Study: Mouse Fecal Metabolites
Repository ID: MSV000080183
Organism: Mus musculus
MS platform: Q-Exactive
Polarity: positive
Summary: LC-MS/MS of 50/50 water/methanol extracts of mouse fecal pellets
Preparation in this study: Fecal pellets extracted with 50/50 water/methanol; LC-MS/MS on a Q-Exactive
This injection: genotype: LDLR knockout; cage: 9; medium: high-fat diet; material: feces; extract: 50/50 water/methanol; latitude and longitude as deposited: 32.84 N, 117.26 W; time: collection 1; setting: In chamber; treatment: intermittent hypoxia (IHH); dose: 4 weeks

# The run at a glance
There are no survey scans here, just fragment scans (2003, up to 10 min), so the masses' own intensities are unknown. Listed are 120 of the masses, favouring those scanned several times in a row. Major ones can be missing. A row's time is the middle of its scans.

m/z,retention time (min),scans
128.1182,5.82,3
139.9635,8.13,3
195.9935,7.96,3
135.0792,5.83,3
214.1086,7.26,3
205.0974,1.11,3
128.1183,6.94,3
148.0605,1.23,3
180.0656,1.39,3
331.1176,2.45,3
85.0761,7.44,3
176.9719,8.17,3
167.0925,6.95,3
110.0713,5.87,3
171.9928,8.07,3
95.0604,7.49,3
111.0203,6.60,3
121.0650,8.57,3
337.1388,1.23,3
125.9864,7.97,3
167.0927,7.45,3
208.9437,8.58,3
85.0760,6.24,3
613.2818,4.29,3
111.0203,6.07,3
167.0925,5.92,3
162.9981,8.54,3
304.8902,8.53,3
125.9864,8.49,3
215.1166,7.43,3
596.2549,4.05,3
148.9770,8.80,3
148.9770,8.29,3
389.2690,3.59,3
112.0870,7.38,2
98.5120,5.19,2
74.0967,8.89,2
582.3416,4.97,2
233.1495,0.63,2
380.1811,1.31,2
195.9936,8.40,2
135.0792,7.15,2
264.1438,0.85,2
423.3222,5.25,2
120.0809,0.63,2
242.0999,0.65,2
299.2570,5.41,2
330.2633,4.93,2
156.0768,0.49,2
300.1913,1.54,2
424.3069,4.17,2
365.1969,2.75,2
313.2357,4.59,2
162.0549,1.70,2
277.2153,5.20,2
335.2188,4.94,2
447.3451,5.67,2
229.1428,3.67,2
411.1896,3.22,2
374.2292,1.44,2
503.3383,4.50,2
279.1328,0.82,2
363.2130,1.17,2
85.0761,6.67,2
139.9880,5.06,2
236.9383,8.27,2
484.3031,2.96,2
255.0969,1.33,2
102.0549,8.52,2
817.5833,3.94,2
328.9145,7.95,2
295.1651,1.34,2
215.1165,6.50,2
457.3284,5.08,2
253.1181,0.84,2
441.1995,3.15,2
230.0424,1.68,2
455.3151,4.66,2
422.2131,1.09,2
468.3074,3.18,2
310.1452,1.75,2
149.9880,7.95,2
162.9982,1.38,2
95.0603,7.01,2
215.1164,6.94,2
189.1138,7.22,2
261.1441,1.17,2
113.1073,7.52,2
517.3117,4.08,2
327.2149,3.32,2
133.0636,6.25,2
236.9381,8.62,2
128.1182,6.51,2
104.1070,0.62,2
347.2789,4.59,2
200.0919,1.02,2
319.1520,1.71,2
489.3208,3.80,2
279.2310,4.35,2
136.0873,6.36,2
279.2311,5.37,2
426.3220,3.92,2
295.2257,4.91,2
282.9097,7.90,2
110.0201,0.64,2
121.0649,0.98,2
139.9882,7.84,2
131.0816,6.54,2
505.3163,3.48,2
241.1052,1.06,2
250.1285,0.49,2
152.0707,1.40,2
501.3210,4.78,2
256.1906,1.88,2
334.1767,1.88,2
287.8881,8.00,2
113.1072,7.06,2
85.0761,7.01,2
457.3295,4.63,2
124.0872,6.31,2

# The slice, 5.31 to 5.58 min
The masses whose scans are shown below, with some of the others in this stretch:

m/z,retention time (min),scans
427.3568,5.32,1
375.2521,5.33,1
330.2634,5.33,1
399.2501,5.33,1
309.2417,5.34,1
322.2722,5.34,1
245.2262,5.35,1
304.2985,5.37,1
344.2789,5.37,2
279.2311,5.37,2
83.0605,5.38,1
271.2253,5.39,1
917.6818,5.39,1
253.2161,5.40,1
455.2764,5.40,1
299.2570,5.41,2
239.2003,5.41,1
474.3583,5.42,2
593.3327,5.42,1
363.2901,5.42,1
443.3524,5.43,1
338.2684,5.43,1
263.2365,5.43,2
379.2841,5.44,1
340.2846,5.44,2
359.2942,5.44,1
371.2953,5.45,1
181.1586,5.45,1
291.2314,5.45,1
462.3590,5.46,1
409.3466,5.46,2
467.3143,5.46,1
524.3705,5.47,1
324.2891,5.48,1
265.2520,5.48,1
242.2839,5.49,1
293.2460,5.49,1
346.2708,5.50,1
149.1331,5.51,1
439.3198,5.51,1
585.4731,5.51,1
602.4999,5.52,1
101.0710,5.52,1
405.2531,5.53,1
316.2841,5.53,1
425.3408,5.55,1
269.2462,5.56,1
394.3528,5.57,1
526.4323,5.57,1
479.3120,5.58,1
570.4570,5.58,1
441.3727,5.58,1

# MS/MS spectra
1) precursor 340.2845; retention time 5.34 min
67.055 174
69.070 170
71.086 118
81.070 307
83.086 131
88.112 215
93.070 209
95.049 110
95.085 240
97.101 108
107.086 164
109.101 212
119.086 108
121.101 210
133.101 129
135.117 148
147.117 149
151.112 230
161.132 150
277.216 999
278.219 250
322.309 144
The ion is C20H38NO3+.
Peak formulas, by exact mass: 277.216 C18H29O2+; 161.132 C12H17+; 151.112 C10H15O+; 147.117 C11H15+; 135.117 C10H15+; 133.101 C10H13+; 121.101 C9H13+; 119.086 C9H11+; 109.101 C8H13+; 107.086 C8H11+; 97.101 C7H13+; 95.085 C7H11+; 95.049 C6H7O+; 93.070 C7H9+; 88.112 C5H14N+; 83.086 C6H11+; 81.070 C6H9+; 71.086 C5H11+; 69.070 C5H9+; 67.055 C5H7+

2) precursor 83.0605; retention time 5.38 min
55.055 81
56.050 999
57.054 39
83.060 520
Ion C4H7N2+, likely [M+H]+ of C4H6N2; structure open.
Peak formulas, by exact mass: 83.060 C4H7N2+ (precursor); 56.050 C3H6N+ (loss of HCN)
Candidates for C4H6N2 [M+H]+, with the chance of each: Fomepizole, Cc1cn[nH]c1 38%; 4-methylimidazole, Cc1cnc[nH]1 7%; other 55%

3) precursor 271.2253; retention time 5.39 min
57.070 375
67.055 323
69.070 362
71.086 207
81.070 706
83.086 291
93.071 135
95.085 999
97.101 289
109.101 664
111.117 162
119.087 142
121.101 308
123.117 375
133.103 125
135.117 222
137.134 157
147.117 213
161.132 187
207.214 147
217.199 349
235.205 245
Ion C16H31O3+, likely [M+H]+ of C16H30O3; structure open.
Peak formulas, by exact mass: 235.205 C16H27O+ (loss of 2 H2O); 147.117 C11H15+; 135.117 C10H15+; 123.117 C9H15+; 121.101 C9H13+; 111.117 C8H15+; 109.101 C8H13+; 97.101 C7H13+; 95.085 C7H11+; 93.071 C7H9+; 83.086 C6H11+; 81.070 C6H9+; 71.086 C5H11+; 69.070 C5H9+; 67.055 C5H7+; 57.070 C4H9+

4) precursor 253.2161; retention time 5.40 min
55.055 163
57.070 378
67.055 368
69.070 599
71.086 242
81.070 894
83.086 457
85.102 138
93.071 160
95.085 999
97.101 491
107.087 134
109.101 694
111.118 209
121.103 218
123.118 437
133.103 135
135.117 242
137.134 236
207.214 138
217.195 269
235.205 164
Appears at about the same time as scan 3, and the two masses fit one molecule, C16H30O3, as [M+H]+ there and [M+H-H2O]+ here. That would make the ion C16H29O2+.
Peak formulas, by exact mass: 235.205 C16H27O+ (loss of H2O); 217.195 C16H25+ (loss of 2 H2O); 135.117 C10H15+; 111.118 C8H15+; 109.101 C8H13+; 107.087 C8H11+; 97.101 C7H13+; 95.085 C7H11+; 93.071 C7H9+; 85.102 C6H13+; 83.086 C6H11+; 81.070 C6H9+; 71.086 C5H11+; 69.070 C5H9+; 67.055 C5H7+; 57.070 C4H9+; 55.055 C4H7+

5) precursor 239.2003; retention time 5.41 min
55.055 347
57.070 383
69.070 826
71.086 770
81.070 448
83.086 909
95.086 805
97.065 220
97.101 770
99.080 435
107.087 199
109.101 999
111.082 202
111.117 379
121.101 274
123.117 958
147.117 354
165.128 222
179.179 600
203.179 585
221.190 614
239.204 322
The ion is C15H27O2+.
Peak formulas, by exact mass: 221.190 C15H25O+ (loss of H2O); 203.179 C15H23+ (loss of 2 H2O); 179.179 C13H23+ (loss of C2H4O2); 165.128 C11H17O+ (loss of C4H10O); 123.117 C9H15+; 121.101 C9H13+; 111.117 C8H15+; 111.082 C7H11O+; 109.101 C8H13+; 107.087 C8H11+; 99.080 C6H11O+; 97.101 C7H13+; 97.065 C6H9O+; 95.086 C7H11+; 83.086 C6H11+; 81.070 C6H9+; 71.086 C5H11+; 69.070 C5H9+; 57.070 C4H9+; 55.055 C4H7+

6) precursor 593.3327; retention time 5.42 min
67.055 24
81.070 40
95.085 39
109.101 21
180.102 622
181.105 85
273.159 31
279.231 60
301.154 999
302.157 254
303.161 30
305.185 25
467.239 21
The ion is C33H45N4O6+.
Peak formulas, by exact mass: 301.154 C17H21N2O3+; 279.231 C18H31O2+; 180.102 C10H14NO2+

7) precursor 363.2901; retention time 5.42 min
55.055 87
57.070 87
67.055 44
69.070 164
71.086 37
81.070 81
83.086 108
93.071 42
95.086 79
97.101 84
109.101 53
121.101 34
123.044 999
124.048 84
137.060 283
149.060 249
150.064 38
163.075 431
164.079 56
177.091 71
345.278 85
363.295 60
The ion is C23H39O3+.
Peak formulas, by exact mass: 345.278 C23H37O2+ (loss of H2O); 177.091 C11H13O2+; 163.075 C10H11O2+; 149.060 C9H9O2+; 137.060 C8H9O2+; 123.044 C7H7O2+; 109.101 C8H13+; 97.101 C7H13+; 95.086 C7H11+; 93.071 C7H9+; 83.086 C6H11+; 81.070 C6H9+; 69.070 C5H9+; 67.055 C5H7+; 57.070 C4H9+; 55.055 C4H7+

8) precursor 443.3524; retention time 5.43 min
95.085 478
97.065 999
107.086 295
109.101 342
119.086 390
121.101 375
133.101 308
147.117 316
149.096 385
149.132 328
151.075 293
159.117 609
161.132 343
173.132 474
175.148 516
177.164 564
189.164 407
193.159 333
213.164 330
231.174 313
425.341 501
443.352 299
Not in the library, but it fragments like 22-Hydoxy-2-hopen-1-one (CC(C)(O)C1CCC2(C)C1CCC1(C)C2CCC2C3(C)C(=O)C=CC(C)(C)C3CCC21C) offset by +1.9793 = +O -CH2. Ion C29H47O3+, neutral C29H46O3. Treat the relationship as a lead only.
Peak formulas, by exact mass: 443.352 C29H47O3+ (precursor); 425.341 C29H45O2+ (loss of H2O); 213.164 C16H21+; 193.159 C13H21O+; 189.164 C14H21+; 177.164 C13H21+; 175.148 C13H19+; 173.132 C13H17+; 161.132 C12H17+; 159.117 C12H15+; 151.075 C9H11O2+; 149.132 C11H17+; 149.096 C10H13O+; 147.117 C11H15+; 133.101 C10H13+; 121.101 C9H13+; 119.086 C9H11+; 109.101 C8H13+; 107.086 C8H11+; 97.065 C6H9O+; 95.085 C7H11+

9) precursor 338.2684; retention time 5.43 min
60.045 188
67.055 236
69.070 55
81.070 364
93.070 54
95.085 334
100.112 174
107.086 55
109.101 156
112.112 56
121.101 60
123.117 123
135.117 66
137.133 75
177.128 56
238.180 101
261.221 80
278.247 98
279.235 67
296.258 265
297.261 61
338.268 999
The ion is C20H36NO3+.
Peak formulas, by exact mass: 338.268 C20H36NO3+ (precursor); 296.258 C18H34NO2+ (loss of C2H2O); 278.247 C18H32NO+ (loss of C2H4O2); 261.221 C18H29O+ (loss of C2H7NO2); 238.180 C14H24NO2+; 177.128 C12H17O+; 137.133 C10H17+; 135.117 C10H15+; 123.117 C9H15+; 121.101 C9H13+; 112.112 C7H14N+; 109.101 C8H13+; 107.086 C8H11+; 100.112 C6H14N+; 95.085 C7H11+; 93.070 C7H9+; 81.070 C6H9+; 69.070 C5H9+; 67.055 C5H7+; 60.045 C2H6NO+

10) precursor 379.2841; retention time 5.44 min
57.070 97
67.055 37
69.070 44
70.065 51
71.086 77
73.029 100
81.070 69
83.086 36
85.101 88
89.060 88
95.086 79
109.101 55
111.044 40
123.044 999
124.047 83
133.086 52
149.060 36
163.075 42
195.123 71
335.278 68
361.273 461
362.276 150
The ion is C23H39O4+.
Peak formulas, by exact mass: 361.273 C23H37O3+ (loss of H2O); 163.075 C10H11O2+; 123.044 C7H7O2+; 109.101 C8H13+; 95.086 C7H11+; 85.101 C6H13+; 81.070 C6H9+; 73.029 C3H5O2+; 71.086 C5H11+; 69.070 C5H9+; 57.070 C4H9+

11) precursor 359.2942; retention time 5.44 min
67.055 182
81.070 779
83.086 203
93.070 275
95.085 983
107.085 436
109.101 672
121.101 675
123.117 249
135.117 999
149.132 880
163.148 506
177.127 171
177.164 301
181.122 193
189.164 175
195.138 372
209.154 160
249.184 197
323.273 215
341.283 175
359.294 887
Lithocholic acid, C24H40O3, [M+H-H2O]+, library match (level 2). SMILES CC(CCC(=O)O)C1CCC2C3CCC4CC(O)CCC4(C)C3CCC12C.
Peak formulas, by exact mass: 359.294 C24H39O2+ (precursor); 341.283 C24H37O+ (loss of H2O); 323.273 C24H35+ (loss of 2 H2O); 249.184 C16H25O2+; 209.154 C13H21O2+; 195.138 C12H19O2+; 189.164 C14H21+; 181.122 C11H17O2+; 177.164 C13H21+; 177.127 C12H17O+; 163.148 C12H19+; 149.132 C11H17+; 135.117 C10H15+; 123.117 C9H15+; 121.101 C9H13+; 109.101 C8H13+; 107.085 C8H11+; 95.085 C7H11+; 93.070 C7H9+; 83.086 C6H11+; 81.070 C6H9+; 67.055 C5H7+

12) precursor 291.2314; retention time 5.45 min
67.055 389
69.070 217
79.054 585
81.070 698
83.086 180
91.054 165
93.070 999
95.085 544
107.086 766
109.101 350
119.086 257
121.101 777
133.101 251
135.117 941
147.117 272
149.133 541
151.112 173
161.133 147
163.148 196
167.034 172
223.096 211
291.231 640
The ion is C19H31O2+.
Peak formulas, by exact mass: 291.231 C19H31O2+ (precursor); 163.148 C12H19+; 161.133 C12H17+; 151.112 C10H15O+; 149.133 C11H17+; 147.117 C11H15+; 135.117 C10H15+; 133.101 C10H13+; 121.101 C9H13+; 119.086 C9H11+; 109.101 C8H13+; 107.086 C8H11+; 95.085 C7H11+; 93.070 C7H9+; 91.054 C7H7+; 83.086 C6H11+; 81.070 C6H9+; 79.054 C6H7+; 69.070 C5H9+; 67.055 C5H7+

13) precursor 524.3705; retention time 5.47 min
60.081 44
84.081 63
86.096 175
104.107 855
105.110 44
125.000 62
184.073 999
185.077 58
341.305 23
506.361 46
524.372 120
Lipid: LPC 18:0 (C26H54NO7P, [M+H]+).
Peak formulas, by exact mass: 524.372 C26H55NO7P+ (precursor); 506.361 C26H53NO6P+ (loss of H2O); 184.073 C5H15NO4P+; 125.000 C2H6O4P+; 104.107 C5H14NO+; 86.096 C5H12N+; 84.081 C5H10N+; 60.081 C3H10N+

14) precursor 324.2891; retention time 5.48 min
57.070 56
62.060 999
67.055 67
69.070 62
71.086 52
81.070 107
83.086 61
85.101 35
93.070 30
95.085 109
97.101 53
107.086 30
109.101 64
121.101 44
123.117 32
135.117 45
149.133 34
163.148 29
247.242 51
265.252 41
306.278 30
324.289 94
[M+H]+ of NAE 18:2, C20H37NO2.
Peak formulas, by exact mass: 324.289 C20H38NO2+ (precursor); 265.252 C18H33O+ (loss of C2H5NO); 247.242 C18H31+ (loss of C2H7NO2); 135.117 C10H15+; 121.101 C9H13+; 109.101 C8H13+; 97.101 C7H13+; 95.085 C7H11+; 83.086 C6H11+; 81.070 C6H9+; 71.086 C5H11+; 69.070 C5H9+; 67.055 C5H7+; 62.060 C2H8NO+; 57.070 C4H9+

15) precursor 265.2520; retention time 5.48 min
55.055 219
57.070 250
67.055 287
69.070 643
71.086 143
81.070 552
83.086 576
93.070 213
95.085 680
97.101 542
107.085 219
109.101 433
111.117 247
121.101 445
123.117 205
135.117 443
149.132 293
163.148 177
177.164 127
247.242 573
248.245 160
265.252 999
The ion is C18H33O+.
Peak formulas, by exact mass: 265.252 C18H33O+ (precursor); 247.242 C18H31+ (loss of H2O); 177.164 C13H21+ (loss of C5H12O); 163.148 C12H19+; 149.132 C11H17+; 135.117 C10H15+; 123.117 C9H15+; 121.101 C9H13+; 111.117 C8H15+; 109.101 C8H13+; 107.085 C8H11+; 97.101 C7H13+; 95.085 C7H11+; 93.070 C7H9+; 83.086 C6H11+; 81.070 C6H9+; 71.086 C5H11+; 69.070 C5H9+; 67.055 C5H7+; 57.070 C4H9+; 55.055 C4H7+

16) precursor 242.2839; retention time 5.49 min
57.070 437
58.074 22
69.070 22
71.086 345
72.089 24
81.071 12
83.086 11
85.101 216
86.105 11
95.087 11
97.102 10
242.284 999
The ion is C16H36N+. Likely class: Organonitrogen compounds.
Peak formulas, by exact mass: 242.284 C16H36N+ (precursor); 85.101 C6H13+; 71.086 C5H11+; 69.070 C5H9+; 57.070 C4H9+

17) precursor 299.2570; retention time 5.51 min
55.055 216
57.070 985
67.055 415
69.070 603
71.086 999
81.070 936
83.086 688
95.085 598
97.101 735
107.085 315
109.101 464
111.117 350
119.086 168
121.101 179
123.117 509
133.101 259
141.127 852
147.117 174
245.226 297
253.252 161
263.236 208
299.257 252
The ion is C18H35O3+. Likely class: Fatty Acyls.
Peak formulas, by exact mass: 299.257 C18H35O3+ (precursor); 263.236 C18H31O+ (loss of 2 H2O); 253.252 C17H33O+ (loss of CH2O2); 245.226 C18H29+ (loss of 3 H2O); 147.117 C11H15+; 141.127 C9H17O+; 133.101 C10H13+; 123.117 C9H15+; 121.101 C9H13+; 119.086 C9H11+; 111.117 C8H15+; 109.101 C8H13+; 107.085 C8H11+; 97.101 C7H13+; 95.085 C7H11+; 83.086 C6H11+; 81.070 C6H9+; 71.086 C5H11+; 69.070 C5H9+; 67.055 C5H7+; 57.070 C4H9+; 55.055 C4H7+

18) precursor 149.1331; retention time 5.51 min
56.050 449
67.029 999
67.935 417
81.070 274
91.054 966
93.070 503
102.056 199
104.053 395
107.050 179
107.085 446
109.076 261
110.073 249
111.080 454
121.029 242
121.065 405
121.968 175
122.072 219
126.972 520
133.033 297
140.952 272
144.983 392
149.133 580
The ion is C11H17+. This scan alone may not settle the call. Some main peaks are unassigned, so the spectrum may be mixed.

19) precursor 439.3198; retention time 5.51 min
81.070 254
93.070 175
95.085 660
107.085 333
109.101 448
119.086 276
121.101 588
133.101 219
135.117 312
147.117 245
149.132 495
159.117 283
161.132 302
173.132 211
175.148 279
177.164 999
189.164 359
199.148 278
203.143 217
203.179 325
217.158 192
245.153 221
Level 3: related to the [M+H-H2O]+ ion of 3-Hydroxy-11-ursen-28,13-olide, CC1CCC23CCC4(C)C5(C)CCC6C(C)(C)C(O)CCC6(C)C5C=CC4(OC2=O)C3C1C, with +O -CH2 (+1.9793 Da). That gives C29H43O3+. The link is tentative.
Peak formulas, by exact mass: 217.158 C15H21O+; 203.179 C15H23+; 203.143 C14H19O+; 199.148 C15H19+; 189.164 C14H21+; 177.164 C13H21+; 175.148 C13H19+; 173.132 C13H17+; 161.132 C12H17+; 159.117 C12H15+; 149.132 C11H17+; 147.117 C11H15+; 135.117 C10H15+; 133.101 C10H13+; 121.101 C9H13+; 119.086 C9H11+; 109.101 C8H13+; 107.085 C8H11+; 95.085 C7H11+; 93.070 C7H9+; 81.070 C6H9+

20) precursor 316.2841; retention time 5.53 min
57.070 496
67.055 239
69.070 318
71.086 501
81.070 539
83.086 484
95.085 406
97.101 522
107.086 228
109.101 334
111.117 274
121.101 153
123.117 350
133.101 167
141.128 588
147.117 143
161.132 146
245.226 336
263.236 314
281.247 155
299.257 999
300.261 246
Level 3: related to the [M+NH4]+ ion of Neodihydroprotolichesterinic acid, CC1C(=O)OC(CCCCCCCCCC(C)(C)C)C1C(=O)O, with -CO (-27.9949 Da). Formula C18H34O3, [M+NH4]+. The link is tentative.
Peak formulas, by exact mass: 299.257 C18H35O3+ (loss of NH3); 281.247 C18H33O2+ (loss of H2O + NH3); 263.236 C18H31O+ (loss of 2 H2O + NH3); 245.226 C18H29+; 161.132 C12H17+; 147.117 C11H15+; 133.101 C10H13+; 123.117 C9H15+; 121.101 C9H13+; 111.117 C8H15+; 109.101 C8H13+; 107.086 C8H11+; 97.101 C7H13+; 95.085 C7H11+; 83.086 C6H11+; 81.070 C6H9+; 71.086 C5H11+; 69.070 C5H9+; 67.055 C5H7+; 57.070 C4H9+

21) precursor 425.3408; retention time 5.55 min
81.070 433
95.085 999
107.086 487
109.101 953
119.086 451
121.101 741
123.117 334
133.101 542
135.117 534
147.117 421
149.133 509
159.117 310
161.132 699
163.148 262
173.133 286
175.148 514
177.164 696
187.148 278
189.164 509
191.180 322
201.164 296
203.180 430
The ion is C29H45O2+.
Peak formulas, by exact mass: 203.180 C15H23+; 201.164 C15H21+; 191.180 C14H23+; 189.164 C14H21+; 187.148 C14H19+; 177.164 C13H21+; 175.148 C13H19+; 173.133 C13H17+; 163.148 C12H19+; 161.132 C12H17+; 159.117 C12H15+; 149.133 C11H17+; 147.117 C11H15+; 135.117 C10H15+; 133.101 C10H13+; 123.117 C9H15+; 121.101 C9H13+; 119.086 C9H11+; 109.101 C8H13+; 107.086 C8H11+; 95.085 C7H11+; 81.070 C6H9+

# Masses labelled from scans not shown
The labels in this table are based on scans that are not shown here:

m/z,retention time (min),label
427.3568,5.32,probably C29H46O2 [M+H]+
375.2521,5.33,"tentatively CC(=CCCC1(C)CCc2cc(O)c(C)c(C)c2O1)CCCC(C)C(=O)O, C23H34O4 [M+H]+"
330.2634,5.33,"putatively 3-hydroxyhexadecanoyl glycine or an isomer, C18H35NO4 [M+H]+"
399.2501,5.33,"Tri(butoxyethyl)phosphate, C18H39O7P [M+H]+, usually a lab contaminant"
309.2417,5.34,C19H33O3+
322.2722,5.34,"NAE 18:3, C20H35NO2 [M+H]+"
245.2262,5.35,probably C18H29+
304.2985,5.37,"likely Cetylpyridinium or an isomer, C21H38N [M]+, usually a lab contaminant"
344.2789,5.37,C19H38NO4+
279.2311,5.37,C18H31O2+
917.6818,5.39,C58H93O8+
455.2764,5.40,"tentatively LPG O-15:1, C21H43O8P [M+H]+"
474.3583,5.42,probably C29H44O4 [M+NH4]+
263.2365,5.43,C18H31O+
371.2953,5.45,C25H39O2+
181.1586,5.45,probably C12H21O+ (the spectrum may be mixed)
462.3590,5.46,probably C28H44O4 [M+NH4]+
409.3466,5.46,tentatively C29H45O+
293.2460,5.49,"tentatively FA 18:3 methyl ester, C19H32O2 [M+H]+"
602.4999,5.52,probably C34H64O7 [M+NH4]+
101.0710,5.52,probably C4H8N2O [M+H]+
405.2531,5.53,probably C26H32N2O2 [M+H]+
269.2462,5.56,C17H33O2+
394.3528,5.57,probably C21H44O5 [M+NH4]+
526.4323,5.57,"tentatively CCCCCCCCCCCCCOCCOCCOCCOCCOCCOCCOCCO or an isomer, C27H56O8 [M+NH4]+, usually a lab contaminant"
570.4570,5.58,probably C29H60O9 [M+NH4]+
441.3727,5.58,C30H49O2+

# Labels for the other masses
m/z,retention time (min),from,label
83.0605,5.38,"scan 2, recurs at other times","probably C4H6N2 [M+H]+ (perhaps background, or a peak's tail)"
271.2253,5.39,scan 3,probably C16H30O3 [M+H]+
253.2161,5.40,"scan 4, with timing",probably [M+H-H2O]+ of the molecule that gives 271.2253 (C16H30O3)
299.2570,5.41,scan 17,C18H35O3+
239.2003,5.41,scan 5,C15H27O2+
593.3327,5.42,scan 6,C33H45N4O6+
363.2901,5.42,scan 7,C23H39O3+
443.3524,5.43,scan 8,C29H47O3+
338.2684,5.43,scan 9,C20H36NO3+
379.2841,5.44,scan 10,C23H39O4+
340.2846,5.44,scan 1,C20H38NO3+
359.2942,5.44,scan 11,"putatively Lithocholic acid, C24H40O3 [M+H-H2O]+"
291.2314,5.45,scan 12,C19H31O2+
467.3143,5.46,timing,probably [M+Na]+ of the molecule that gives 462.3590 (C28H44O4)
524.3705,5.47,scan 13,"LPC 18:0, C26H54NO7P [M+H]+"
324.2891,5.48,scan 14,"NAE 18:2, C20H37NO2 [M+H]+"
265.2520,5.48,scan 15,C18H33O+
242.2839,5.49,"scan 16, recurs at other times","C16H36N+ (perhaps background, or a peak's tail)"
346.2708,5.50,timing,probably [M+Na]+ of the molecule that gives 324.2891 (NAE 18:2)
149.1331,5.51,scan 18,probably C11H17+ (the spectrum may be mixed)
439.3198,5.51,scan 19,C29H43O3+
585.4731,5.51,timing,probably [M+H]+ of the molecule that gives 602.4999 (C34H64O7)
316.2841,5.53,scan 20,probably C18H34O3 [M+NH4]+
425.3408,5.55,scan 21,C29H45O2+
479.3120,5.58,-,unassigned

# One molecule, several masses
- At 5.39 min, 2 masses probably come from one molecule, C16H30O3: 271.2253 [M+H]+ and 253.2161 [M+H-H2O]+.
- At 5.46 min, 2 masses probably come from one molecule, C28H44O4: 462.3590 [M+NH4]+ and 467.3143 [M+Na]+.
- At 5.48 min, 2 masses probably come from one molecule, NAE 18:2 (C20H37NO2): 324.2891 [M+H]+ and 346.2708 [M+Na]+.
- At 5.52 min, 2 masses probably come from one molecule, C34H64O7: 602.4999 [M+NH4]+ and 585.4731 [M+H]+.